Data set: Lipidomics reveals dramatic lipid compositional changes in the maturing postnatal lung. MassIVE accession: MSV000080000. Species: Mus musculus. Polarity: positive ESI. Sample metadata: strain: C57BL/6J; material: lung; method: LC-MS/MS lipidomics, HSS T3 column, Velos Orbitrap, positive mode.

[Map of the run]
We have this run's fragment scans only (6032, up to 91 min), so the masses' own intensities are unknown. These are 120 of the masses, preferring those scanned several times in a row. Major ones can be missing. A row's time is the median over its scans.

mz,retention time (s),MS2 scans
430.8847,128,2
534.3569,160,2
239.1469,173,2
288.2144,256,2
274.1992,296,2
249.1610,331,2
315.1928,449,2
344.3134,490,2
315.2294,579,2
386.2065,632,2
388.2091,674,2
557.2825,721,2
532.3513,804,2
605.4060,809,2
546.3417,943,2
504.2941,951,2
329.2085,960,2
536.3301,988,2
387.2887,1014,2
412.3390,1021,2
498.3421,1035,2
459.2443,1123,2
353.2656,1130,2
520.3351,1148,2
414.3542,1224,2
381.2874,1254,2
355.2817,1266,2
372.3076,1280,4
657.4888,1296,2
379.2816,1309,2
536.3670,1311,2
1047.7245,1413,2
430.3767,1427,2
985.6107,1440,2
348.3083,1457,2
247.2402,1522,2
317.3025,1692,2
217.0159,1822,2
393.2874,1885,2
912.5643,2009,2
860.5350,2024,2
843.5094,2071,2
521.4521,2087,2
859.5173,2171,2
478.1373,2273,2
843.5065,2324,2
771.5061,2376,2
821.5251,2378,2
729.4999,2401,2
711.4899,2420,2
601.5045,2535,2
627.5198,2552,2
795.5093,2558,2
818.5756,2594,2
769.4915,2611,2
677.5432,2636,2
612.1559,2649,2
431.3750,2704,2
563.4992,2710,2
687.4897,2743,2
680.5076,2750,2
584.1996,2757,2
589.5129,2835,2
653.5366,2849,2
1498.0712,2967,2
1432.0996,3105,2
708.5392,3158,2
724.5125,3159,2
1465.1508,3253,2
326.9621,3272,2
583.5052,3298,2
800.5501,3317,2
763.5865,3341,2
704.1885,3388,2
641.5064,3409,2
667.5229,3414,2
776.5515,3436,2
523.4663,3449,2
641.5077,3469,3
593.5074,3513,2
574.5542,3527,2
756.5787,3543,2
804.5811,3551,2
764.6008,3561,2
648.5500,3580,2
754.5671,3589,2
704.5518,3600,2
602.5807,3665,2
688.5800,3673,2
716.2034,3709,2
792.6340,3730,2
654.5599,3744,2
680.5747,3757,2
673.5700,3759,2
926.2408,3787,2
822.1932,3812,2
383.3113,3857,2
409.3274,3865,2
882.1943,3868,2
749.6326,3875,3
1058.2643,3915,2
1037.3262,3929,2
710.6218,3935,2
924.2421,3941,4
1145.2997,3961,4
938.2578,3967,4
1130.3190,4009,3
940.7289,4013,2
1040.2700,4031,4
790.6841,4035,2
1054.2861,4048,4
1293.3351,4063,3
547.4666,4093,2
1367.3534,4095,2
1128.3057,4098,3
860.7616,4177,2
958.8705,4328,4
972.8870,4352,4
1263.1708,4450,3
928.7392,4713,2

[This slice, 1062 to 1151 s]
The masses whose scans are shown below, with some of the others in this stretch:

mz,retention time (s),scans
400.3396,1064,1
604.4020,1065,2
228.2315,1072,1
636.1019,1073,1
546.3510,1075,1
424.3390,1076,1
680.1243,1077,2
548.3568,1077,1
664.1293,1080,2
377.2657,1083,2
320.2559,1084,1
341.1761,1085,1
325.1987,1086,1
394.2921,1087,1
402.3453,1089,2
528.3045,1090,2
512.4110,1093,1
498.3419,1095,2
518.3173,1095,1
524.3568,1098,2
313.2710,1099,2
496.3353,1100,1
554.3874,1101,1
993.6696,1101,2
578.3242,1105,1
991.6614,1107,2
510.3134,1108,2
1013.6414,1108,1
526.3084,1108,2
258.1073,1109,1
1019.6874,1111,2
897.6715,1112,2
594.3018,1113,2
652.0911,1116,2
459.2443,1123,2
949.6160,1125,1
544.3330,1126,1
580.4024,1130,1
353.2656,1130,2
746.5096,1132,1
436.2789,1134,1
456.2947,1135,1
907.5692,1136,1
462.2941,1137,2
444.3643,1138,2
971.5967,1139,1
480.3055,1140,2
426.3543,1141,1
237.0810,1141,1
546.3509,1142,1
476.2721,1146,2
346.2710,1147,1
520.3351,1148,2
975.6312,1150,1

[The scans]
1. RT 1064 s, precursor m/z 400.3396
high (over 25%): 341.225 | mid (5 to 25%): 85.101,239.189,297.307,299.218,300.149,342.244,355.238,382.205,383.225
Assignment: Tentative composition C23H46NO4+. This scan alone may not settle the call. Much of the strong signal is not assigned to this ion.

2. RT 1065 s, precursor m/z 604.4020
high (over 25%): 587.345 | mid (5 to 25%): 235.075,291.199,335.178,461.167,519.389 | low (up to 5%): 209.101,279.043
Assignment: Tentative composition C31H58NO10+. This scan alone may not settle the call. Much of the strong signal is not assigned to this ion.

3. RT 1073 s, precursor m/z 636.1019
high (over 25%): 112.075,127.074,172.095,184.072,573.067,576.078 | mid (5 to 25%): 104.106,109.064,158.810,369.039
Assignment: By mass alone: 127.074 C7H11O2+, 112.075 C6H10NO+, 109.064 C7H9O+, 104.106 C5H14NO+.

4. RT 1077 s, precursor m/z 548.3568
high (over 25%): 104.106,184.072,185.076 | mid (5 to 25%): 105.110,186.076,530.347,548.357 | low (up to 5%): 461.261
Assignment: A weak lead: LPC 20:3, C28H52NO7P, [M+H]+. What was isolated is the M+2 isotope of that ion. Estimated probability 0.63.

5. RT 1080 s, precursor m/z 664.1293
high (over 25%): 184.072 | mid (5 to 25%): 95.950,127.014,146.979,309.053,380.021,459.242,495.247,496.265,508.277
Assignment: Formula candidates: C33H25F3N3O7S+ 0.22.

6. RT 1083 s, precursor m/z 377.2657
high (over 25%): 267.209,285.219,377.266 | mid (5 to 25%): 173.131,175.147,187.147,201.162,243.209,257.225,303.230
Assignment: Probably MG 20:5, C23H36O4, as [M+H]+. Estimated probability 0.79.
Fragment ions:
173.131: C13H17+
175.147: C13H19+
187.147: C14H19+
201.162: C15H21+
243.209: C18H27+
257.225: C19H29+
267.209: C20H27+
285.219: C20H29O+ loss of C3H8O3
303.230: C20H31O2+ loss of C3H6O2
377.266: C23H37O4+ (precursor)

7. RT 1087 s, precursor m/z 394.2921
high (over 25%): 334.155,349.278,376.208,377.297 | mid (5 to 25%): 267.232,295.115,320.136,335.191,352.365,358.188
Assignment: Tentative composition C23H40NO4+. Much of the strong signal is not assigned to this ion.

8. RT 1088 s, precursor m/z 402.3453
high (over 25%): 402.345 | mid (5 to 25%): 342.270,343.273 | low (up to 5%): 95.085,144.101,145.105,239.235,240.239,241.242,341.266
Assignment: Losses from the precursor: C3H9N to 343.273. By mass alone: 144.101 C7H14NO2+.

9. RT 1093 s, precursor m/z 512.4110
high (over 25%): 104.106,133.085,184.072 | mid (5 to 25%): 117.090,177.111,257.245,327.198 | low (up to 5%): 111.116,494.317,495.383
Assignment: By mass alone: 133.085 C6H13O3+, 117.090 C6H13O2+, 104.106 C5H14NO+. Possible markers: 133.085 (polyethylene glycol unit), 104.106 (choline).

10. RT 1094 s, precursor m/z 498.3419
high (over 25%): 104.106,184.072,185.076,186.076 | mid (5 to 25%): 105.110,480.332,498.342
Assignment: Tentative composition C24H51NO7P+. What was isolated is the M+2 isotope of that ion. Estimated probability 0.81.

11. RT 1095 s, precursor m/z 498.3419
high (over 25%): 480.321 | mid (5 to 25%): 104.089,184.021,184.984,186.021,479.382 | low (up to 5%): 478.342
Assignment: Tentative composition C24H51NO7P+. What was isolated is the M+2 isotope of that ion.

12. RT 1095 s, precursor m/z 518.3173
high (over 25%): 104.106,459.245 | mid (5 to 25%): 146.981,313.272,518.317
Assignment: [M+Na]+ of LPC 16:0, C24H50NO7P. Estimated probability 0.97.
Fragment ions:
104.106: C5H14NO+
146.981: C2H5NaO4P+
313.272: C19H37O3+
459.245: C21H41NaO7P+ loss of C3H9N
518.317: C24H50NNaO7P+ (precursor)

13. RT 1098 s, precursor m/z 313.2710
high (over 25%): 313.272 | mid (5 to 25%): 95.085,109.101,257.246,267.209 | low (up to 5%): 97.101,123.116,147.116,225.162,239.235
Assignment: A weak lead: MG 16:0, C19H38O4, [M+H-H2O]+. Estimated probability 0.69.
Fragment ions:
95.085: C7H11+
97.101: C7H13+
109.101: C8H13+
123.116: C9H15+
147.116: C11H15+
239.235: C16H31O+ loss of C3H6O2
257.246: C16H33O2+ loss of C3H4O
313.272: C19H37O3+ (precursor)

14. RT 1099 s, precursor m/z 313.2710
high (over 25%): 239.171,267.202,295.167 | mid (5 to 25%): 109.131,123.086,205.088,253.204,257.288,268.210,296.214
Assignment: Ion formula C19H37O3+; adduct and structure open. This scan alone may not settle the call. Much of the strong signal is not assigned to this ion.

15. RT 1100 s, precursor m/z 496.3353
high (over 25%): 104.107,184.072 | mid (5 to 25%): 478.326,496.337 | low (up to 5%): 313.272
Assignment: [M+H]+ of LPC 16:0, C24H50NO7P (rule-based lipid annotation).
Fragment ions:
104.107: C5H14NO+
184.072: C5H15NO4P+
478.326: C24H49NO6P+ loss of H2O
496.337: C24H51NO7P+ (precursor)

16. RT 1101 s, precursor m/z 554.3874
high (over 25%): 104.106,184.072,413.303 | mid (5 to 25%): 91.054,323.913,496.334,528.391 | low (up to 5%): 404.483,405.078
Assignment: By mass alone: 104.106 C5H14NO+, 91.054 C7H7+. Possible markers: 104.106 (choline).

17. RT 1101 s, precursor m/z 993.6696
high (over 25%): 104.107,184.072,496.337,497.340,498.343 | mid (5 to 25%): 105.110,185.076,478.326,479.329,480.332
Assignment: Tentative composition C48H101N2O14P2+. What was isolated is the M+2 isotope of that ion. Estimated probability 0.65.

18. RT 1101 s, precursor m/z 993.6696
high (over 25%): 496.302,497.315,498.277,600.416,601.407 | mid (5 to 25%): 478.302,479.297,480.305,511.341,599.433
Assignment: Tentative composition C48H101N2O14P2+. What was isolated is the M+2 isotope of that ion. Estimated probability 0.60.

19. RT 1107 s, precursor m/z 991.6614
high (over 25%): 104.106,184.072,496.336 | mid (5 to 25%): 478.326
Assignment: Ion formula C48H101N2O14P2+; adduct and structure open. Estimated probability 0.99. Likely class: Glycerophospholipids.
Fragment ions:
104.106: C5H14NO+
184.072: C5H15NO4P+
478.326: C24H49NO6P+
496.336: C24H51NO7P+

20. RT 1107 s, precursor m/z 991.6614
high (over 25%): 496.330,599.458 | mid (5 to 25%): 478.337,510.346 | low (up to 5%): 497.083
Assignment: Ion formula C48H101N2O14P2+; adduct and structure open. This scan alone may not settle the call. Estimated probability 0.97.
Fragment ions:
599.458: C33H63N2O7+

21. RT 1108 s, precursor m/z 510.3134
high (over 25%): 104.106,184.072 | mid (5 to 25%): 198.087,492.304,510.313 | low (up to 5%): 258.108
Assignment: A weak lead: LPC 16:1;O, C24H48NO8P, [M+H]+. Estimated probability 0.94.
Fragment ions:
104.106: C5H14NO+
184.072: C5H15NO4P+
198.087: C6H17NO4P+
258.108: C8H21NO6P+
492.304: C24H47NO7P+ loss of H2O
510.313: C24H49NO8P+ (precursor)

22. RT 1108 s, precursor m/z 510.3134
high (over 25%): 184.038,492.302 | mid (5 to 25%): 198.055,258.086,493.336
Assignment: Ion formula C24H49NO8P+; adduct and structure open. This scan alone may not settle the call.

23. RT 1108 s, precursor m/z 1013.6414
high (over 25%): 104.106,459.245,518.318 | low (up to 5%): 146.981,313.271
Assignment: Ion formula C48H100N2NaO14P2+; adduct and structure open. Estimated probability 0.99. Likely class: Glycerophospholipids.
Fragment ions:
104.106: C5H14NO+
518.318: C24H50NNaO7P+

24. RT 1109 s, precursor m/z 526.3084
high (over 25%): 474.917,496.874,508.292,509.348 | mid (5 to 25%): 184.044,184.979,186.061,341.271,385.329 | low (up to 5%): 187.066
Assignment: Ion formula C24H49NO9P+; adduct and structure open. This scan alone may not settle the call.

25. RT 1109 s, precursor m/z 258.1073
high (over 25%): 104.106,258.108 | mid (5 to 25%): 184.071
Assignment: Ion formula C8H21NO6P+; adduct and structure open. Estimated probability 0.99. Likely class: Glycerophospholipids.
Fragment ions:
104.106: C5H14NO+
184.071: C5H15NO4P+ loss of C3H6O2
258.108: C8H21NO6P+ (precursor)

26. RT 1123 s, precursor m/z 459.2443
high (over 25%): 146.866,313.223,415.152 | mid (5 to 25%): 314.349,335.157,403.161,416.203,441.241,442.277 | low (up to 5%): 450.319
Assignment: Tentative composition C21H41NaO7P+. This scan alone may not settle the call.

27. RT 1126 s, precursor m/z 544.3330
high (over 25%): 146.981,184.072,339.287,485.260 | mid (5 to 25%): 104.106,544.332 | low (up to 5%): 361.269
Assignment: C26H52NNaO7P+; most likely C26H52NO7P as [M+Na]+. No structure assigned. Estimated probability 0.99. Likely class: Glycerophospholipids.
Fragment ions:
104.106: C5H14NO+
146.981: C2H5NaO4P+
339.287: C21H39O3+
361.269: C21H38NaO3+
485.260: C23H43NaO7P+ loss of C3H9N
544.332: C26H52NNaO7P+ (precursor)

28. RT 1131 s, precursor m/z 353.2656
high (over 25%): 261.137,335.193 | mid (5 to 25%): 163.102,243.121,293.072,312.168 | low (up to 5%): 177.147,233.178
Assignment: Ion formula C21H37O4+; adduct and structure open. This scan alone may not settle the call. Much of the strong signal is not assigned to this ion.

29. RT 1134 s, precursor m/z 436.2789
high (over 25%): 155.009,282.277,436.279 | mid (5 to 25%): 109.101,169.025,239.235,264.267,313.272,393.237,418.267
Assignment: A weak lead: LPE O-16:2, C21H42NO6P, [M+H]+. Estimated probability 0.67.
Fragment ions:
109.101: C8H13+
155.009: C3H8O5P+
169.025: C4H10O5P+
239.235: C16H31O+
264.267: C18H34N+
282.277: C18H36NO+
313.272: C19H37O3+
393.237: C19H38O6P+ loss of C2H5N
436.279: C21H43NO6P+ (precursor)

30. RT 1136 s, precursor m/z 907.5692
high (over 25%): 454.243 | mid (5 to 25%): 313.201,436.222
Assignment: Tentative composition C42H89N2O14P2+. This scan alone may not settle the call. Estimated probability 0.87.
Fragment ions:
436.222: C23H35NO5P+

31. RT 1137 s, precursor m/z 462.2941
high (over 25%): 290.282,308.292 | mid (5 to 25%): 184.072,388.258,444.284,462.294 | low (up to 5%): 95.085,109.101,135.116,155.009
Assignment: Probably LPE O-18:3, C23H44NO6P, as [M+H]+. Estimated probability 0.84.
Fragment ions:
95.085: C7H11+
109.101: C8H13+
184.072: C5H15NO4P+
290.282: C20H36N+
308.292: C20H38NO+
388.258: C20H39NO4P+ loss of C3H6O2
444.284: C23H43NO5P+ loss of H2O
462.294: C23H45NO6P+ (precursor)

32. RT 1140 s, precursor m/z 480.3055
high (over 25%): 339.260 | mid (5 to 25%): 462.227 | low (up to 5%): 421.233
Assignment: Ion formula C23H47NO7P+; adduct and structure open. This scan alone may not settle the call.

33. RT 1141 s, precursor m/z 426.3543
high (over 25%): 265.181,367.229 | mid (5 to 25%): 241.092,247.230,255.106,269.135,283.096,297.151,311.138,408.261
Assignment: Tentative composition C25H48NO4+. This scan alone may not settle the call. Much of the strong signal is not assigned to this ion.

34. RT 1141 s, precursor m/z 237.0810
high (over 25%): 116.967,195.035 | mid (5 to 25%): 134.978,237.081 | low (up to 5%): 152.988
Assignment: Likely inorganic or metal-containing ion. Estimated probability 0.93.

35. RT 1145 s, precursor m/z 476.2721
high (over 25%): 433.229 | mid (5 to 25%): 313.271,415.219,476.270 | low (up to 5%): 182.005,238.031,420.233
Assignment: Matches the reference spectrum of LPE 16:0: C21H44NO7P, ion [M+Na]+. Class: lysophosphatidylethanolamine.
Fragment ions:
313.271: C19H37O3+
415.219: C19H37NaO6P+ loss of C2H7NO
433.229: C19H39NaO7P+ loss of C2H5N
476.270: C21H44NNaO7P+ (precursor)

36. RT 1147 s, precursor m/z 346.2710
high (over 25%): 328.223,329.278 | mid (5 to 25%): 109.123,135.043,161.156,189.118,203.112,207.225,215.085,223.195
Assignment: Tentative composition C22H36NO2+. Much of the strong signal is not assigned to this ion.

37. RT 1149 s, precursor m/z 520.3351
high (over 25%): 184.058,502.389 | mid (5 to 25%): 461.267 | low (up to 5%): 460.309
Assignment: Ion formula C26H51NO7P+; adduct and structure open. This scan alone may not settle the call. Much of the strong signal is not assigned to this ion.

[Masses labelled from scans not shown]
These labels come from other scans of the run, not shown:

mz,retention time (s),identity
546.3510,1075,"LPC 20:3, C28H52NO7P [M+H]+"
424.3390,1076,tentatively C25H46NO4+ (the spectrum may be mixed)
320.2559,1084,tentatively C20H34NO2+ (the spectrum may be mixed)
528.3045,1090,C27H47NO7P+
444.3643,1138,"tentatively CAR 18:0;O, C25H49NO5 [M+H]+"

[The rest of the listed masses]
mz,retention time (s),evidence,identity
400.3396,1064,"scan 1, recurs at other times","tentatively C23H46NO4+ (the spectrum may be mixed) (perhaps background, or a peak's tail)"
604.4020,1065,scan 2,tentatively C31H58NO10+ (the spectrum may be mixed)
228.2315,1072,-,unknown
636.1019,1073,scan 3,unknown
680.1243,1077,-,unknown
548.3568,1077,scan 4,perhaps an isotope peak of C28H53NO7P+
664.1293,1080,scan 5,unknown
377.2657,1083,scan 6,"likely MG 20:5, C23H36O4 [M+H]+"
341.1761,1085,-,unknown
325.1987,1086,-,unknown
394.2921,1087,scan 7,tentatively C23H40NO4+ (the spectrum may be mixed)
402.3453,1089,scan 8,unknown
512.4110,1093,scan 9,unknown
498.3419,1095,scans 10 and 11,perhaps an isotope peak of C24H51NO7P+
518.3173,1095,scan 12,"LPC 16:0, C24H50NO7P [M+Na]+"
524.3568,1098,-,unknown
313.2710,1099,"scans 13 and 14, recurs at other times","tentatively MG 16:0, C19H38O4 [M+H-H2O]+ (perhaps background, or a peak's tail)"
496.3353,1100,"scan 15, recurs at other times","LPC 16:0, C24H50NO7P [M+H]+ (perhaps background, or a peak's tail)"
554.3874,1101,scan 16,unknown
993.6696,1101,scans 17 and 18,perhaps an isotope peak of C48H101N2O14P2+
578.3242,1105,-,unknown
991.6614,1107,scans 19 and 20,C48H101N2O14P2+
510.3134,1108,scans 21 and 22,"tentatively LPC 16:1;O, C24H48NO8P [M+H]+"
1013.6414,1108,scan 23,C48H100N2NaO14P2+
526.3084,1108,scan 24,probably C24H49NO9P+
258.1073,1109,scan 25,C8H21NO6P+
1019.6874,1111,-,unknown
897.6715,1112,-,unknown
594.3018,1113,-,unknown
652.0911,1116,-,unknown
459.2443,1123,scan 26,tentatively C21H41NaO7P+
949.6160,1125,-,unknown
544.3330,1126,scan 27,probably C26H52NO7P [M+Na]+
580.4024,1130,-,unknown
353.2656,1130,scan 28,probably C21H37O4+ (the spectrum may be mixed)
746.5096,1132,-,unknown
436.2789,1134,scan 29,"tentatively LPE O-16:2, C21H42NO6P [M+H]+"
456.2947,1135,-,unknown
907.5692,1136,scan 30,tentatively C42H89N2O14P2+
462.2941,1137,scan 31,"likely LPE O-18:3, C23H44NO6P [M+H]+"
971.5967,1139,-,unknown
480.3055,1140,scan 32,probably C23H47NO7P+
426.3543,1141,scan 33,tentatively C25H48NO4+ (the spectrum may be mixed)
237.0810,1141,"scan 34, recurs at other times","probably an inorganic or metal-containing ion (perhaps background, or a peak's tail)"
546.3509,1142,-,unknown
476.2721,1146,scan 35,"putatively LPE 16:0, C21H44NO7P [M+Na]+"
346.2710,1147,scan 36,tentatively C22H36NO2+ (the spectrum may be mixed)
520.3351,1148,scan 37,probably C26H51NO7P+ (the spectrum may be mixed)
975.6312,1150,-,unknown